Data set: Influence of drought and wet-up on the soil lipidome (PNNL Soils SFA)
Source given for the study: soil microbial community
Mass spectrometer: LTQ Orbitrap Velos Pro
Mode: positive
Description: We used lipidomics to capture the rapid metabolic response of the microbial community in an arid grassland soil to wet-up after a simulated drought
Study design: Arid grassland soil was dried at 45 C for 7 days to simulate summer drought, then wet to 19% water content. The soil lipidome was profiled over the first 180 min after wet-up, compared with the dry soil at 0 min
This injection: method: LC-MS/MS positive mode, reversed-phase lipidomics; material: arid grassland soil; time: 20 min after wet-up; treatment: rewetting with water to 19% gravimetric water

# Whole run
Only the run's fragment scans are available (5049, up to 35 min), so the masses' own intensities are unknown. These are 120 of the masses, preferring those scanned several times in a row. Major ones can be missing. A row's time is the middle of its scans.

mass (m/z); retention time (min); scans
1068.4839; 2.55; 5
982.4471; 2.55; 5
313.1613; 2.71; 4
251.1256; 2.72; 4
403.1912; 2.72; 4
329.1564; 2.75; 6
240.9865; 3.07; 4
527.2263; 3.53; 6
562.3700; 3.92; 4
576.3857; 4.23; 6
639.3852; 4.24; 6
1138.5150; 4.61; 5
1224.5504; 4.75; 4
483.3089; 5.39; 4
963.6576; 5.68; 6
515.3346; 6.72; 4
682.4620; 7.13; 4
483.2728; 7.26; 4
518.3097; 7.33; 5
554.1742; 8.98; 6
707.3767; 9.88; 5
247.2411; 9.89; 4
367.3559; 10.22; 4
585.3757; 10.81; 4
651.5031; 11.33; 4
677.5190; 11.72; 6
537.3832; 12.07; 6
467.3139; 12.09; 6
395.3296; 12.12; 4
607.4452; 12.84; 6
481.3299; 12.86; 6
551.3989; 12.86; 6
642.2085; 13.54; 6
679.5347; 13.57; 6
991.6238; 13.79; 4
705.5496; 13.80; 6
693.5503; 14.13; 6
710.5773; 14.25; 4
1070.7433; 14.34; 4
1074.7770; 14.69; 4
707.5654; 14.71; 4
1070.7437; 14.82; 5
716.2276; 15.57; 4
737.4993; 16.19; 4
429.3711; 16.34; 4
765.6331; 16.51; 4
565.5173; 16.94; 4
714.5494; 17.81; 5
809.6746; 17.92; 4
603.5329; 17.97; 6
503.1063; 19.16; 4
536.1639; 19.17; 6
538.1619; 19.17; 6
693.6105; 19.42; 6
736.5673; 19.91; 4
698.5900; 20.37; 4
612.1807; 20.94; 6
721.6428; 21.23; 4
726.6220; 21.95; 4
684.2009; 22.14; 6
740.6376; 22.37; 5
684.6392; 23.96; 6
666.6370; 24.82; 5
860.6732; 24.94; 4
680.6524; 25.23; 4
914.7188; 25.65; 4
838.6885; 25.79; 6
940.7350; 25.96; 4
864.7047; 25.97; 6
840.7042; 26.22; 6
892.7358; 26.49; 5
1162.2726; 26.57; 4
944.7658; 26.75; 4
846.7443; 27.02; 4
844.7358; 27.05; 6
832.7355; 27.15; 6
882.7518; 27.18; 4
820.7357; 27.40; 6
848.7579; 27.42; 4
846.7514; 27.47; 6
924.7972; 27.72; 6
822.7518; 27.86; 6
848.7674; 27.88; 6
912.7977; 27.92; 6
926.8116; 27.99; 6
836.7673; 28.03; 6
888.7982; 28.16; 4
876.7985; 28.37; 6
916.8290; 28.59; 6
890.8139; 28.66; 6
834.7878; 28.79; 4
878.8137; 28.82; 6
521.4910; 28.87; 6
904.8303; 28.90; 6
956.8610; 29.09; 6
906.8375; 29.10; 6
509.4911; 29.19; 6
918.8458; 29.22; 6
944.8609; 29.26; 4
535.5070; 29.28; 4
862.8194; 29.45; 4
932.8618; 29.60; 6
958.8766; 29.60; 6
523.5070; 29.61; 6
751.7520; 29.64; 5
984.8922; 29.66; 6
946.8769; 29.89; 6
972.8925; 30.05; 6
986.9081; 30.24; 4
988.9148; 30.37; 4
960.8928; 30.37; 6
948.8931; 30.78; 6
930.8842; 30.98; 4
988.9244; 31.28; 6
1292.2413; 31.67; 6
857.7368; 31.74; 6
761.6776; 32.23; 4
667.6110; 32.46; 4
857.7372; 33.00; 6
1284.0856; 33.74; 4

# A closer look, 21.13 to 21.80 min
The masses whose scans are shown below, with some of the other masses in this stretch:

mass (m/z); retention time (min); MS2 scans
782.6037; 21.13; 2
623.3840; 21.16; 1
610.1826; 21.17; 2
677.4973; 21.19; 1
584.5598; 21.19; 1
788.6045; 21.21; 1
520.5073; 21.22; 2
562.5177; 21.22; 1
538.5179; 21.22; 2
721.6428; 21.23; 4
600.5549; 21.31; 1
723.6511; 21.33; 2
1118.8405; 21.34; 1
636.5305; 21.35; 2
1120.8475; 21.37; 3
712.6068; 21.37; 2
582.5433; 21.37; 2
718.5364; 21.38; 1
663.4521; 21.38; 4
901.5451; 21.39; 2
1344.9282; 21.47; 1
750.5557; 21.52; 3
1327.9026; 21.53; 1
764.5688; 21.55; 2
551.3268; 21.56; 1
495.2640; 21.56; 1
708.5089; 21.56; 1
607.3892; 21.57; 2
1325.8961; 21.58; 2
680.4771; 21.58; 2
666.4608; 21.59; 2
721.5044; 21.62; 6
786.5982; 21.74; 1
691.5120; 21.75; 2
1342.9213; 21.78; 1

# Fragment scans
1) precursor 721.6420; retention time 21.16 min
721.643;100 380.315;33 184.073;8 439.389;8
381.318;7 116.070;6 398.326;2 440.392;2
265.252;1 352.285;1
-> Ranked ion formulas (unconfirmed): C44H85N2O5+ 0.72. Assuming C44H85N2O5+: peaks explained: 439.389 C26H51N2O3+, 398.326 C23H44NO4+, 380.315 C23H42NO3+, 352.285 C21H38NO3+, 265.252 C18H33O+, 116.070 C5H10NO2+.

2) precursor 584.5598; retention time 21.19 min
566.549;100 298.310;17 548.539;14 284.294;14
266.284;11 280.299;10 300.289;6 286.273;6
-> A weak lead: Cer 36:0;O3, C36H73NO4, [M+H]+. Confidence 0.54.
Fragment ions: 266.284 = C18H36N+; 280.299 = C19H38N+; 284.294 = C18H38NO+; 286.273 = C17H36NO2+; 298.310 = C19H40NO+; 300.289 = C18H38NO2+; 548.539 = C36H70NO2+ (loss of 2 H2O); 566.549 = C36H72NO3+ (loss of H2O)

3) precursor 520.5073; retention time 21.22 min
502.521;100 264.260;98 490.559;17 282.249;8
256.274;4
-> Ion formula C34H66NO2+; adduct and structure open. This scan alone may not settle the call. Some main peaks are unassigned, so the spectrum may be mixed.

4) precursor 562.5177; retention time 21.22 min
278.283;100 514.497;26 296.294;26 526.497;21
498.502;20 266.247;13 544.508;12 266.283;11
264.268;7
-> A weak lead: Cer 36:3;O2, C36H67NO3, [M+H]+. Confidence 0.67.
Fragment ions: 264.268 = C18H34N+; 266.247 = C17H32NO+; 266.283 = C18H36N+; 278.283 = C19H36N+; 296.294 = C19H38NO+; 498.502 = C35H64N+ (loss of CH2O2 + H2O); 514.497 = C35H64NO+ (loss of CH4O2); 526.497 = C36H64NO+ (loss of 2 H2O); 544.508 = C36H66NO2+ (loss of H2O)

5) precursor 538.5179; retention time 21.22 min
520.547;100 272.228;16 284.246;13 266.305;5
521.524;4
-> Best ion formula, uncertain: C34H68NO3+. This scan alone may not settle the call.

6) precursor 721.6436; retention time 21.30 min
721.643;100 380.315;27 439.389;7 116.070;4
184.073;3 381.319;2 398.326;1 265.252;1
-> Ranked ion formulas (unconfirmed): C44H85N2O5+ 0.66. Assuming C44H85N2O5+: assigned ions: 439.389 C26H51N2O3+, 398.326 C23H44NO4+, 380.315 C23H42NO3+, 265.252 C18H33O+, 116.070 C5H10NO2+.

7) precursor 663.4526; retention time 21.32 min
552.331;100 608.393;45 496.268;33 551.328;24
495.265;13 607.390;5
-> Likely formula C42H63O4P ([M+H]+, ion C42H64O4P+). Some main peaks are unassigned, so the spectrum may be mixed.

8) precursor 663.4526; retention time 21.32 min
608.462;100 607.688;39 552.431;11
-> Best ion formula, uncertain: C42H64O4P+. This scan alone may not settle the call. Some main peaks are unassigned, so the spectrum may be mixed.

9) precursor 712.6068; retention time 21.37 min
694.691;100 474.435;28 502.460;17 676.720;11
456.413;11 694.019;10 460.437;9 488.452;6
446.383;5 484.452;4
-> Ion formula C42H82NO7+; adduct and structure open. This scan alone may not settle the call.

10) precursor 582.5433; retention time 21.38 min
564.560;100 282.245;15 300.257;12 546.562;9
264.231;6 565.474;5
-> Ion formula C36H72NO4+; adduct and structure open. This scan alone may not settle the call. Some main peaks are unassigned, so the spectrum may be mixed.

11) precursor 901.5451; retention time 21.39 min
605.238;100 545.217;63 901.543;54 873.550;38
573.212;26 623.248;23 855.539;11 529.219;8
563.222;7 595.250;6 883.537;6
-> Best ion formula, uncertain: C55H73N4O7+. Confidence 0.64.
Fragment ions: 529.219 = C32H33O7+; 545.217 = C33H29N4O4+; 573.212 = C34H29N4O5+; 605.238 = C35H33N4O6+; 623.248 = C35H35N4O7+; 855.539 = C54H71N4O5+ (loss of CH2O2); 873.550 = C54H73N4O6+ (loss of CO); 883.537 = C55H71N4O6+ (loss of H2O); 901.543 = C55H73N4O7+ (precursor)
Candidates for C55H72N4O7 [M+H]+, with the chance of each: C=Cc1c(C)c2cc3nc(c4c5[nH]c(cc6nc(cc1[nH]2)C(C=O)=C6CC)c(C)c5C(=O)C4(O)C(=O)OC)C(CCC(=O)OCC=C(C)CCCC(C)CCCC(C)CCCC(C)C)C3C, p=0.43; not listed, p=0.57

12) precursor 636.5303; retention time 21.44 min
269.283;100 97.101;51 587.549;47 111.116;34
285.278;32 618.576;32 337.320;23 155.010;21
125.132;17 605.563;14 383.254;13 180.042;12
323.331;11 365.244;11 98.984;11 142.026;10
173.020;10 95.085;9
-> Probably PE O-30:0, C35H74NO6P, as [M+H]+. Confidence 0.89.
Fragment ions: 95.085 = C7H11+; 97.101 = C7H13+; 98.984 = H4O4P+; 111.116 = C8H15+; 125.132 = C9H17+; 142.026 = C2H9NO4P+; 155.010 = C3H8O5P+; 173.020 = C3H10O6P+; 180.042 = C5H11NO4P+; 269.283 = C18H37O+; 285.278 = C18H37O2+; 323.331 = C22H43O+; 365.244 = C18H38O5P+; 383.254 = C18H40O6P+

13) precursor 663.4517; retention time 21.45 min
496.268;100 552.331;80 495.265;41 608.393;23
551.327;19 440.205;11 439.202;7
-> Ion formula C42H64O4P+; adduct and structure open. Some main peaks are unassigned, so the spectrum may be mixed.

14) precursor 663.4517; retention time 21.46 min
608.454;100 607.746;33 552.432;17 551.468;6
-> Ion formula C42H64O4P+; adduct and structure open. This scan alone may not settle the call. Some main peaks are unassigned, so the spectrum may be mixed.

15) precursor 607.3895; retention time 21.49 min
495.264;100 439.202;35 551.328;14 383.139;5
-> Likely formula C38H55O4P ([M+H]+, ion C38H56O4P+). Confidence 0.88.
Fragment ions: 383.139 = C22H24O4P+; 439.202 = C26H32O4P+ (loss of C12H24); 495.264 = C30H40O4P+ (loss of C8H16); 551.328 = C34H48O4P+ (loss of C4H8)
Candidates for C38H55O4P [M+H]+, with the chance of each: CC(C)(C)c1ccc(OP(=O)(Oc2ccc(C(C)(C)C)cc2C(C)(C)C)Oc2ccc(C(C)(C)C)cc2C(C)(C)C)cc1 (in silico), p=0.16; (2-tert-butylphenyl) bis(2,4-ditert-butylphenyl) phosphate, CC(C)(C)c1ccc(OP(=O)(Oc2ccccc2C(C)(C)C)Oc2ccc(C(C)(C)C)cc2C(C)(C)C)c(C(C)(C)C)c1, p=0.04; not listed, p=0.80

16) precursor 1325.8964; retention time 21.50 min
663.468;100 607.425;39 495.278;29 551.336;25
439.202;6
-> Ion formula C84H127O8P2+; adduct and structure open. This ion alone may not settle the call. Some main peaks are unassigned, so the spectrum may be mixed.

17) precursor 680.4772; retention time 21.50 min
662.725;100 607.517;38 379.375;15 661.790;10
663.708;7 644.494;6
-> Best ion formula, uncertain: C42H67NO4P+. This ion alone may not settle the call. Some main peaks are unassigned, so the spectrum may be mixed.

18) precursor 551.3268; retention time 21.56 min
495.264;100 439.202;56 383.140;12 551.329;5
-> Likely formula C34H47O4P ([M+H]+, ion C34H48O4P+). Confidence 0.75.
Fragment ions: 383.140 = C22H24O4P+ (loss of C12H24); 439.202 = C26H32O4P+ (loss of C8H16); 495.264 = C30H40O4P+ (loss of C4H8); 551.329 = C34H48O4P+ (precursor)
Candidates for C34H47O4P [M+H]+, with the chance of each: bis(2,4-ditert-butylphenyl) phenyl phosphate, CC(C)(C)c1ccc(OP(=O)(Oc2ccccc2)Oc2ccc(C(C)(C)C)cc2C(C)(C)C)c(C(C)(C)C)c1, p=0.28; CC(C)(C)c1ccc(OP(=O)(Oc2ccc(C(C)(C)C)cc2)Oc2ccc(C(C)(C)C)cc2C(C)(C)C)cc1 (in silico), p=0.03; not listed, p=0.69

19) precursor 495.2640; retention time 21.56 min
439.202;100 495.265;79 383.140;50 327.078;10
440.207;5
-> Tentatively tris(4-tert-butylphenyl) phosphate, CC(C)(C)c1ccc(OP(=O)(Oc2ccc(C(C)(C)C)cc2)Oc2ccc(C(C)(C)C)cc2)cc1 (C30H39O4P, [M+H]+). Confidence 0.54. Likely class: Organic phosphoric acids and derivatives.
Fragment ions: 327.078 = C18H16O4P+ (loss of C12H24); 383.140 = C22H24O4P+ (loss of C8H16); 439.202 = C26H32O4P+ (loss of C4H8); 495.265 = C30H40O4P+ (precursor)
Candidates for C30H39O4P [M+H]+, with the chance of each: tris(4-tert-butylphenyl) phosphate, CC(C)(C)c1ccc(OP(=O)(Oc2ccc(C(C)(C)C)cc2)Oc2ccc(C(C)(C)C)cc2)cc1, p=0.54; Tris(tert-butylphenyl) phosphate, CC(C)(C)c1ccccc1OP(=O)(Oc1ccccc1C(C)(C)C)Oc1ccccc1C(C)(C)C, p=0.09; tris[4-(2-methylpropyl)phenyl] phosphate, CC(C)Cc1ccc(OP(=O)(Oc2ccc(CC(C)C)cc2)Oc2ccc(CC(C)C)cc2)cc1, p=0.06; not listed, p=0.31

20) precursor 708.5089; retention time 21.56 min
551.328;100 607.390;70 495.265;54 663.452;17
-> Precursor loses C2H7N to 663.452. Ranked ion formulas (unconfirmed): C44H71NO4P+ 0.12.

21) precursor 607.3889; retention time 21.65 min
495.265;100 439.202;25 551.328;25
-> Likely formula C38H55O4P ([M+H]+, ion C38H56O4P+). Confidence 0.88.
Fragment ions: 439.202 = C26H32O4P+ (loss of C12H24); 495.265 = C30H40O4P+ (loss of C8H16); 551.328 = C34H48O4P+ (loss of C4H8)
Candidates for C38H55O4P [M+H]+, with the chance of each: CC(C)(C)c1ccc(OP(=O)(Oc2ccc(C(C)(C)C)cc2C(C)(C)C)Oc2ccc(C(C)(C)C)cc2C(C)(C)C)cc1 (in silico), p=0.16; (2-tert-butylphenyl) bis(2,4-ditert-butylphenyl) phosphate, CC(C)(C)c1ccc(OP(=O)(Oc2ccccc2C(C)(C)C)Oc2ccc(C(C)(C)C)cc2C(C)(C)C)c(C(C)(C)C)c1, p=0.04; not listed, p=0.80

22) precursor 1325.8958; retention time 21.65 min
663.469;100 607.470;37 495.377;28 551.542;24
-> Best ion formula, uncertain: C84H127O8P2+. This ion alone may not settle the call. Some main peaks are unassigned, so the spectrum may be mixed.

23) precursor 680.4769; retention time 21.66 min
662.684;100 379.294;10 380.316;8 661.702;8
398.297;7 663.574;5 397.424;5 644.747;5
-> Best ion formula, uncertain: C42H67NO4P+. This ion alone may not settle the call. Some main peaks are unassigned, so the spectrum may be mixed.

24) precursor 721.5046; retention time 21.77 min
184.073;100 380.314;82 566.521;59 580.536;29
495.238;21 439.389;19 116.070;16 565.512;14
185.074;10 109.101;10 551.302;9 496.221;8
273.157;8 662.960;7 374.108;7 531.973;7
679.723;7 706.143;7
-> Small ions: 116.070 C5H10NO2+, 109.101 C8H13+.

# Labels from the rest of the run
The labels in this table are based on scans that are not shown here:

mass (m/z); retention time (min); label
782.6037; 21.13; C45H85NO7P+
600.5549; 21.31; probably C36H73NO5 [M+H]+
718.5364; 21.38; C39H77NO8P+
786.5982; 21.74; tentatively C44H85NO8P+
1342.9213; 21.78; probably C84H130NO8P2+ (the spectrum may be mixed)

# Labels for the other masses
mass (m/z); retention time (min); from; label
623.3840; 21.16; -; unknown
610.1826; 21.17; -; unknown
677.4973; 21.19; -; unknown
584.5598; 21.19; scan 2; tentatively Cer 36:0;O3, C36H73NO4 [M+H]+
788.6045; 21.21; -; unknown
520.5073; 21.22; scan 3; probably C34H66NO2+ (the spectrum may be mixed)
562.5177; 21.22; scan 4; tentatively Cer 36:3;O2, C36H67NO3 [M+H]+
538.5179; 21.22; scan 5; tentatively C34H68NO3+
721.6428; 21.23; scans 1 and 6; unknown
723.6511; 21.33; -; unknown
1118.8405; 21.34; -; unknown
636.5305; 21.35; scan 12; likely PE O-30:0, C35H74NO6P [M+H]+
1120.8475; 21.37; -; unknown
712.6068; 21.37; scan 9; probably C42H82NO7+
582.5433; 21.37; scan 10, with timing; probably [M+H-H2O]+ of the molecule that gives 600.5549 (C36H73NO5)
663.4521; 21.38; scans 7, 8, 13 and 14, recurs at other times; probably C42H63O4P [M+H]+ (the spectrum may be mixed) (perhaps background, or a peak's tail)
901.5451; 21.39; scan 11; tentatively C55H73N4O7+
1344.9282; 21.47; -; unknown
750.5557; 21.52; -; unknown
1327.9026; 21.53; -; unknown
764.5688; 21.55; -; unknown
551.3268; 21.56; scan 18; probably C34H47O4P [M+H]+
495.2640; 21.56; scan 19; tentatively tris(4-tert-butylphenyl) phosphate, C30H39O4P [M+H]+, usually a lab contaminant
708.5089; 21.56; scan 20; unknown
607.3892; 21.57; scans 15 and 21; probably C38H55O4P [M+H]+
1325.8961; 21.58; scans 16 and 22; probably C84H127O8P2+ (the spectrum may be mixed)
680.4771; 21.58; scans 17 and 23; tentatively C42H67NO4P+ (the spectrum may be mixed)
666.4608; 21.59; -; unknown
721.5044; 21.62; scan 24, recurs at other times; unknown (perhaps background, or a peak's tail)
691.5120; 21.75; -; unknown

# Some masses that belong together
- At 21.31 min, 2 masses probably come from one molecule, C36H73NO5: 600.5549 [M+H]+ and 582.5433 [M+H-H2O]+.